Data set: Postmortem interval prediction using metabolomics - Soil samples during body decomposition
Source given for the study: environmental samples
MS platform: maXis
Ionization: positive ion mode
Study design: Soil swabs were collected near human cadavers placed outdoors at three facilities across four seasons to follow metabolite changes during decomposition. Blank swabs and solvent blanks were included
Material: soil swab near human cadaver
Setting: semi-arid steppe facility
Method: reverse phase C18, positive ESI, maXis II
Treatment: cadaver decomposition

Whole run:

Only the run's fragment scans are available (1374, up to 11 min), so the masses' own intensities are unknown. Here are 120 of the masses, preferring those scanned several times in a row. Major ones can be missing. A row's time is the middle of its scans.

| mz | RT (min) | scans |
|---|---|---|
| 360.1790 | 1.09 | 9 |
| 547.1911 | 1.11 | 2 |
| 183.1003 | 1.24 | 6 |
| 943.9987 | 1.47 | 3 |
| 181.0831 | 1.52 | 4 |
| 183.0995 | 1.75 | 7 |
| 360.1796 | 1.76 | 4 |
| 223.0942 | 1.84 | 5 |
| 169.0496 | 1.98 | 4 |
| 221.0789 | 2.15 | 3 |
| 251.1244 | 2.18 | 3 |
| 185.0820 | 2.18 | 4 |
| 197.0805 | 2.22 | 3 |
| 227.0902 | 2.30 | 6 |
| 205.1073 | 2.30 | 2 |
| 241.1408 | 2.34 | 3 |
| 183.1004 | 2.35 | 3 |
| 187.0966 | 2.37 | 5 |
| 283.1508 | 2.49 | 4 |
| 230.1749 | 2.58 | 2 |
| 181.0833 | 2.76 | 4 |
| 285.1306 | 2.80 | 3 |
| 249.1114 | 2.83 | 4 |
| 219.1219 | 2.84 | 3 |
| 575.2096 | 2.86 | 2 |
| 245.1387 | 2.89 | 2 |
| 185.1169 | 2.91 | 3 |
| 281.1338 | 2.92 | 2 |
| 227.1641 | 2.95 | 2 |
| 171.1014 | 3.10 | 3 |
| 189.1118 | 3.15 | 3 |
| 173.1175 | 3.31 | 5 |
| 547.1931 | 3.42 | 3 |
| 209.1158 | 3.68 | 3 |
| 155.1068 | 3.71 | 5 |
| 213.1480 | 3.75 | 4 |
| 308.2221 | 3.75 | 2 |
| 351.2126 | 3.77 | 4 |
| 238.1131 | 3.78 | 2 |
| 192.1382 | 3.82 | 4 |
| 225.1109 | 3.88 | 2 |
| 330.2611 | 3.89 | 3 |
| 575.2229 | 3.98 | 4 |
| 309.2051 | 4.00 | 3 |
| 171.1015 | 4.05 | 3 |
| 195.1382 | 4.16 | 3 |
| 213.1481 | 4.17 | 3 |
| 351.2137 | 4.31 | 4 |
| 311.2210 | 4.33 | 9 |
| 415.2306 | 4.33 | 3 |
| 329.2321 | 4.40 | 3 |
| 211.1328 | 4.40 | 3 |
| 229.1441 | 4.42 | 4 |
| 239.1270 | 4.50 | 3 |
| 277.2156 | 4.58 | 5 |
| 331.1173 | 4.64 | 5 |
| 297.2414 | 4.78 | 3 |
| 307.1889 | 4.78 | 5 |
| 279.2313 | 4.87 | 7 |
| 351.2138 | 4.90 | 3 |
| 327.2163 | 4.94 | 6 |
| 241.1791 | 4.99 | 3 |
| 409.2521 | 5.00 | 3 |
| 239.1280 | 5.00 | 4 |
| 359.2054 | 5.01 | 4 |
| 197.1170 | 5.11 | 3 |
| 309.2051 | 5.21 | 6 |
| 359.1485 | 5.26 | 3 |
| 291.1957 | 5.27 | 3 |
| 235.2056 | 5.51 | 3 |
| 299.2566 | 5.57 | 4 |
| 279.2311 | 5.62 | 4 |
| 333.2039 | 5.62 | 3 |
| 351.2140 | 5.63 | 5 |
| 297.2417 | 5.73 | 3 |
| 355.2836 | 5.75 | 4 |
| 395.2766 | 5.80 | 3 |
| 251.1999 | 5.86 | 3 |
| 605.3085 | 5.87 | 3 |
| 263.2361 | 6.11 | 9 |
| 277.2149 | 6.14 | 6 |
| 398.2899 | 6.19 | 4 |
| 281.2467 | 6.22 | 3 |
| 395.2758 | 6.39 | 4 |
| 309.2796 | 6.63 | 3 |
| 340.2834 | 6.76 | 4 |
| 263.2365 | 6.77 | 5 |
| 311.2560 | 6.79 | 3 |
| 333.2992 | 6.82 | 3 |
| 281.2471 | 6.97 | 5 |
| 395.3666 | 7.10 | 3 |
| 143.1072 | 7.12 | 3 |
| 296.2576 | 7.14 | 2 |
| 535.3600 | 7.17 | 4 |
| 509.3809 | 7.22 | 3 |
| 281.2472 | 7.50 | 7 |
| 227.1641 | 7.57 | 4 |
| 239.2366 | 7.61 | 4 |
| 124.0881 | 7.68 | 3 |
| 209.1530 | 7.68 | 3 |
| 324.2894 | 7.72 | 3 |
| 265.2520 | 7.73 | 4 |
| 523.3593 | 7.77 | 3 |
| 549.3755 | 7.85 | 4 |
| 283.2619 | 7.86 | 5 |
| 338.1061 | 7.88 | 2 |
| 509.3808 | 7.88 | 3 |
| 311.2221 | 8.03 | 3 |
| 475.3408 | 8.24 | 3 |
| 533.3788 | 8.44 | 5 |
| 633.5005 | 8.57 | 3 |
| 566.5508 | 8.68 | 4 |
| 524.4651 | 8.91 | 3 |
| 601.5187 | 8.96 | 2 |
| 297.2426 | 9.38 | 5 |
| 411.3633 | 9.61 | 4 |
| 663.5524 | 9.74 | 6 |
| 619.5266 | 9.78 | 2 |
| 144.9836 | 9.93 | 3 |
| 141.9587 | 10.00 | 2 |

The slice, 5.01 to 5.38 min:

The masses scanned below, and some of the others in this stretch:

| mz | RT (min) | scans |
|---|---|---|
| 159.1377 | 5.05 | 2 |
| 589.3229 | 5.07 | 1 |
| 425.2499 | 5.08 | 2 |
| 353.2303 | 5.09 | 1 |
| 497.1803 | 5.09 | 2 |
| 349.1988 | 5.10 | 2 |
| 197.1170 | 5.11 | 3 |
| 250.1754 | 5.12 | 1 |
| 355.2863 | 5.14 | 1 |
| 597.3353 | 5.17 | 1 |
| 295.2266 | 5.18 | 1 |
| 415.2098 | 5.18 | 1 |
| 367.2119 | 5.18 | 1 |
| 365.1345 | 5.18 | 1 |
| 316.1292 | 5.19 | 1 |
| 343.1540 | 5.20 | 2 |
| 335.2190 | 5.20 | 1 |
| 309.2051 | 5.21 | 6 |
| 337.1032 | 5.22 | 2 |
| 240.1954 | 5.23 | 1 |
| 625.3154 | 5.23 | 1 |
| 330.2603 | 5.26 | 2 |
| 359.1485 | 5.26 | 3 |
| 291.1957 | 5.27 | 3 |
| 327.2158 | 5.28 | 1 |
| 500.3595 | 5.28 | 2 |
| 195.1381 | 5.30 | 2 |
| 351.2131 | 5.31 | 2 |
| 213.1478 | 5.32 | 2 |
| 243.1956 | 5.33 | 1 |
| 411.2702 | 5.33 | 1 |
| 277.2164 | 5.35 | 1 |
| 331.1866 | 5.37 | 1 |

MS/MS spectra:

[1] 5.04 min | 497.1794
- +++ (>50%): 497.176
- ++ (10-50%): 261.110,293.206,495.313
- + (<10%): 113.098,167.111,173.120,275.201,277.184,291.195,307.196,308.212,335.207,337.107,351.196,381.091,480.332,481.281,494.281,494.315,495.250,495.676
Ion formula probably C25H30NaO9+. This scan alone may not settle the call.

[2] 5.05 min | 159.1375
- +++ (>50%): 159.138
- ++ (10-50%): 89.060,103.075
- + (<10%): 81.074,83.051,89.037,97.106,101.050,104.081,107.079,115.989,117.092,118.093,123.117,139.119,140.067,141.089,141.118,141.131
C9H19O2+; most likely C9H18O2 as [M+H]+. No structure assigned. Confidence 0.93.
Annotated peaks: 103.075: C5H11O2+ (loss of C4H8); 117.092: C6H13O2+ (loss of C3H6); 123.117: C9H15+ (loss of 2 H2O); 159.138: C9H19O2+ (precursor)
Candidates for C9H18O2 [M+H]+, with the chance of each: Methyl n-octanoate, CCCCCCCC(=O)OC, p=0.30; 2-(3-methylbutyl)-1,4-dioxane, CC(C)CCC1COCCO1, p=0.08; Perlargonic acid, CCCCCCCCC(=O)O, p=0.07; other, p=0.55

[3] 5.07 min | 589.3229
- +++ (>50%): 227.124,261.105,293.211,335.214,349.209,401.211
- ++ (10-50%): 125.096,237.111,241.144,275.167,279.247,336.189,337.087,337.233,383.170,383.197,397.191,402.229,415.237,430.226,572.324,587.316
Ion formula C29H49O12+; adduct and structure open. This scan alone may not settle the call.

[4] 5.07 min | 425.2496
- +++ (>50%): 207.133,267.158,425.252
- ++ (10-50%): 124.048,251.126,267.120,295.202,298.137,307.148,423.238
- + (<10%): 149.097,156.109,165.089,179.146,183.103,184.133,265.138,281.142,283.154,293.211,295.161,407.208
Losses from the precursor: C5H8O4 to 293.211.

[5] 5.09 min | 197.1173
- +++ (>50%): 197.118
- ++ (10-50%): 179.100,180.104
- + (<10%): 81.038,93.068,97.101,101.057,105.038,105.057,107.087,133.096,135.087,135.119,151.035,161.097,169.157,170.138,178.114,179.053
Ion formula C11H17O3+; adduct and structure open. This scan alone may not settle the call.

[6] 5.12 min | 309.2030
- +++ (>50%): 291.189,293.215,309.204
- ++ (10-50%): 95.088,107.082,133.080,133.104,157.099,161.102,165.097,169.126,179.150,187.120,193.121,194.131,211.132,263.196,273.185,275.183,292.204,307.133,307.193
Ion formula probably C18H29O4+. This scan alone may not settle the call. Much of the strong signal is not assigned to this ion.

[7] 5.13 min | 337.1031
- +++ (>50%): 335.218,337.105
Ion formula probably C18H18NaO5+. Another ion of the same compound would help confirm this.

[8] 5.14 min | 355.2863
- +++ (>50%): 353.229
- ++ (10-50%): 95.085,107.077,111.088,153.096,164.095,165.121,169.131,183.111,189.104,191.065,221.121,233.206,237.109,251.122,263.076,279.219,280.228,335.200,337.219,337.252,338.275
Ion formula probably C21H39O4+. This scan alone may not settle the call. Much of the strong signal is not assigned to this ion.

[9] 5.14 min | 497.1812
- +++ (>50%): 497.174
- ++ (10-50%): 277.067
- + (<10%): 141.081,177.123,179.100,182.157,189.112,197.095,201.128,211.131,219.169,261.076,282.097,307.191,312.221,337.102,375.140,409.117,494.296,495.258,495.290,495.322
Ion formula probably C25H30NaO9+. This scan alone may not settle the call. Confidence 0.59.
Annotated peaks: 189.112: C9H17O4+; 201.128: C14H17O+; 337.102: C18H18NaO5+; 497.174: C25H30NaO9+ (precursor)

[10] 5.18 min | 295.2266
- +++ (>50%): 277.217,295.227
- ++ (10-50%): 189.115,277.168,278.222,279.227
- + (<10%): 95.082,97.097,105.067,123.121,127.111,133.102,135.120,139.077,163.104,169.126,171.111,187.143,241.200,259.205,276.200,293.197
Ion formula C18H31O3+; adduct and structure open.

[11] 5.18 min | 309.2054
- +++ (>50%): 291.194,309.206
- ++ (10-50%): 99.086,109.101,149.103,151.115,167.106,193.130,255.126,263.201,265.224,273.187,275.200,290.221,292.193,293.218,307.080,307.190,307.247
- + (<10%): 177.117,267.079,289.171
Ion formula probably C18H29O4+.

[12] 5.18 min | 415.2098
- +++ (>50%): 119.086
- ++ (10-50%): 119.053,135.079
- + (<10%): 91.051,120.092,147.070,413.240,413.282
C24H31O6+; most likely C24H30O6 as [M+H]+. No structure assigned. Confidence 0.80.
Annotated peaks: 119.086: C9H11+; 135.079: C9H11O+

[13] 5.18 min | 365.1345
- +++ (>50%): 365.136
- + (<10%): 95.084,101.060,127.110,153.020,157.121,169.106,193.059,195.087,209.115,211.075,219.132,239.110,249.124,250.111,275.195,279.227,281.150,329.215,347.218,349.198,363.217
Ion formula C20H22NaO5+; adduct and structure open. Another ion of the same compound would help confirm this.

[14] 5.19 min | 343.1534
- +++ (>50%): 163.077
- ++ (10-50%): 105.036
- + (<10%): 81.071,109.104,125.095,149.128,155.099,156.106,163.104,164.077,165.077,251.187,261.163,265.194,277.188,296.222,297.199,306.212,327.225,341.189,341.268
Tentatively Di(propylene glycol) dibenzoate, CC(COCC(C)OC(=O)c1ccccc1)OC(=O)c1ccccc1 (C20H22O5, [M+H]+). Confidence 0.54.
Annotated peaks: 81.071: C6H9+; 125.095: C8H13O+; 163.077: C10H11O2+; 165.077: C6H13O5+
Candidates for C20H22O5 [M+H]+, with the chance of each: Di(propylene glycol) dibenzoate, CC(COCC(C)OC(=O)c1ccccc1)OC(=O)c1ccccc1, p=0.54; 2-(2-benzoyloxypropoxy)propyl benzoate, CC(COC(=O)c1ccccc1)OCC(C)OC(=O)c1ccccc1, p=0.04; other, p=0.42

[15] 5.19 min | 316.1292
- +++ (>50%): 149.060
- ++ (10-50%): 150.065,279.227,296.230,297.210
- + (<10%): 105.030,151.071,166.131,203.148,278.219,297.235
C16H18N3O4+; most likely C16H17N3O4 as [M+H]+. No structure assigned. This scan alone may not settle the call. Confidence 0.75.
Annotated peaks: 105.030: C2H5N2O3+; 149.060: C9H9O2+

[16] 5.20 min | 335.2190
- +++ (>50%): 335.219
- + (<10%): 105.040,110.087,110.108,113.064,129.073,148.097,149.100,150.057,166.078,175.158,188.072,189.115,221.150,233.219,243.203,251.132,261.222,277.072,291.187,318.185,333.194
Ion formula probably C18H32NaO4+. Another ion of the same compound would help confirm this.

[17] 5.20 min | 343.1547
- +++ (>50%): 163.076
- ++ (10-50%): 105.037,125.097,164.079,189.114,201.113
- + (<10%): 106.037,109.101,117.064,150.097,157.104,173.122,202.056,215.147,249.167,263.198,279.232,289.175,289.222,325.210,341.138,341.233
Likely Di(propylene glycol) dibenzoate, CC(COCC(C)OC(=O)c1ccccc1)OC(=O)c1ccccc1 or a close isomer (C20H22O5, [M+H]+). Confidence 0.74.
Annotated peaks: 109.101: C8H13+; 125.097: C8H13O+; 163.076: C10H11O2+; 201.113: C10H17O4+
Candidates for C20H22O5 [M+H]+, with the chance of each: Di(propylene glycol) dibenzoate, CC(COCC(C)OC(=O)c1ccccc1)OC(=O)c1ccccc1, p=0.43; 2-(2-benzoyloxypropoxy)propyl benzoate, CC(COC(=O)c1ccccc1)OCC(C)OC(=O)c1ccccc1, p=0.05; 3-(3-benzoyloxypropoxy)propyl benzoate, O=C(OCCCOCCCOC(=O)c1ccccc1)c1ccccc1, p=0.04; other, p=0.48

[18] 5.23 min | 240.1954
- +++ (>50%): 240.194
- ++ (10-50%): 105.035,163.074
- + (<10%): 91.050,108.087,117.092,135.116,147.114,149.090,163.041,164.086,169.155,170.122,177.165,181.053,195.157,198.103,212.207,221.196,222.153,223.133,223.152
Ion formula probably C14H26NO2+. This scan alone may not settle the call.

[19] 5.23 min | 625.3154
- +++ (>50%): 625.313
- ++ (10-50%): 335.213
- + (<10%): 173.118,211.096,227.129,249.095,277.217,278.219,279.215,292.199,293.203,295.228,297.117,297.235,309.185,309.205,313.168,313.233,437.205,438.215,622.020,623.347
Ion formula C30H50NaO12+; adduct and structure open. Another ion of the same compound would help confirm this. Confidence 0.95.
Annotated peaks: 173.118: C9H17O3+; 227.129: C12H19O4+; 279.215: C14H31O5+; 297.117: C11H21O9+; 313.233: C16H34NaO4+; 437.205: C19H33O11+; 625.313: C30H50NaO12+ (precursor)

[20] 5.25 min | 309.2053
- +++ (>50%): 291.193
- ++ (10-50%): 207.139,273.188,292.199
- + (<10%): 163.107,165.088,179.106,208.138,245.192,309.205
C18H29O4+; most likely C18H28O4 as [M+H]+. No structure assigned. Confidence 0.73.
Annotated peaks: 179.106: C11H15O2+; 207.139: C13H19O2+; 245.192: C17H25O+ (loss of CH2O2 + H2O); 291.193: C18H27O3+ (loss of H2O); 309.205: C18H29O4+ (precursor)

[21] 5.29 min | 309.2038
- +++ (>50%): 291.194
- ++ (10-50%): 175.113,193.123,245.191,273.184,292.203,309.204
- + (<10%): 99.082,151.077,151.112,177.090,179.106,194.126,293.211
Ion formula probably C18H29O4+. This scan alone may not settle the call. Confidence 0.80.
Annotated peaks: 99.082: C6H11O+; 151.077: C9H11O2+; 151.112: C10H15O+; 175.113: C12H15O+; 177.090: C11H13O2+; 179.106: C11H15O2+; 193.123: C12H17O2+; 245.191: C17H25O+ (loss of CH2O2 + H2O); 273.184: C18H25O2+ (loss of 2 H2O); 291.194: C18H27O3+ (loss of H2O); 309.204: C18H29O4+ (precursor)

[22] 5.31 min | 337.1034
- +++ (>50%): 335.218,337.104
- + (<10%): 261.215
Ion formula probably C18H18NaO5+. Another ion of the same compound would help confirm this.

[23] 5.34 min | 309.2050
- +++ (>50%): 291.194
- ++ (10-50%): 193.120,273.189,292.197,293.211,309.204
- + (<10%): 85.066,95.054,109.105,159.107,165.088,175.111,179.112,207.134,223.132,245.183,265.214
A weak lead: FA 18:4;O2, C18H28O4, [M+H]+. This scan alone may not settle the call. Confidence 0.56.
Annotated peaks: 85.066: C5H9O+; 175.111: C12H15O+; 193.120: C12H17O2+; 223.132: C13H19O3+ (loss of C5H10O); 265.214: C17H29O2+ (loss of CO2); 291.194: C18H27O3+ (loss of H2O); 309.204: C18H29O4+ (precursor)

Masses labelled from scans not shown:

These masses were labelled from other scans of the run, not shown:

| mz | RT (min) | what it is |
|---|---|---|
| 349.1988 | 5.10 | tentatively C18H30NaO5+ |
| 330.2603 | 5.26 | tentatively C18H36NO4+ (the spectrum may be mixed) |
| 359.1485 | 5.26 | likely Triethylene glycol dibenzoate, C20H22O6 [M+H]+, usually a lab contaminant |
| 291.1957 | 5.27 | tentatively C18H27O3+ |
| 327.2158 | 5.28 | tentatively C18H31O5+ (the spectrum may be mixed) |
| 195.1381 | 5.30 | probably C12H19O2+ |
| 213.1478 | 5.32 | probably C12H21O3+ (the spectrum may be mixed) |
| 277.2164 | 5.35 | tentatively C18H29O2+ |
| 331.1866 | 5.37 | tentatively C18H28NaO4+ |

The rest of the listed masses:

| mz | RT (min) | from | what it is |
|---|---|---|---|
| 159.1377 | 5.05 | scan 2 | probably C9H18O2 [M+H]+ |
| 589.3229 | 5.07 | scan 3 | probably C29H49O12+ |
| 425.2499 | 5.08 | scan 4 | unlabelled |
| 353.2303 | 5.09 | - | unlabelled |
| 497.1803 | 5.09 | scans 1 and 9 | tentatively C25H30NaO9+ |
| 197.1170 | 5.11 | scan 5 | probably C11H17O3+ |
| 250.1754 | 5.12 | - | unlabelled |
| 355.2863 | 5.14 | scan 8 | tentatively C21H39O4+ (the spectrum may be mixed) |
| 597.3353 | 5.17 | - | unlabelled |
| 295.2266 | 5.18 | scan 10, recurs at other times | probably C18H31O3+ (perhaps background, or a peak's tail) |
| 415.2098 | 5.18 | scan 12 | probably C24H30O6 [M+H]+ |
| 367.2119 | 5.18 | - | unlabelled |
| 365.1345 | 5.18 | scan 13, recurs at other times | probably C20H22NaO5+ (perhaps background, or a peak's tail) |
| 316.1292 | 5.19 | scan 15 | probably C16H17N3O4 [M+H]+ |
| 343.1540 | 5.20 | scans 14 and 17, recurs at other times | likely Di(propylene glycol) dibenzoate or an isomer, C20H22O5 [M+H]+, usually a lab contaminant (perhaps background, or a peak's tail) |
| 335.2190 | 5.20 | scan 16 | tentatively C18H32NaO4+ |
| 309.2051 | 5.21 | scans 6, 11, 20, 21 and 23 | tentatively FA 18:4;O2, C18H28O4 [M+H]+ |
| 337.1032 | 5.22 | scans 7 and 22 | tentatively C18H18NaO5+ |
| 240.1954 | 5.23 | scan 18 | tentatively C14H26NO2+ |
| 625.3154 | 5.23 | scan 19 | probably C30H50NaO12+ |
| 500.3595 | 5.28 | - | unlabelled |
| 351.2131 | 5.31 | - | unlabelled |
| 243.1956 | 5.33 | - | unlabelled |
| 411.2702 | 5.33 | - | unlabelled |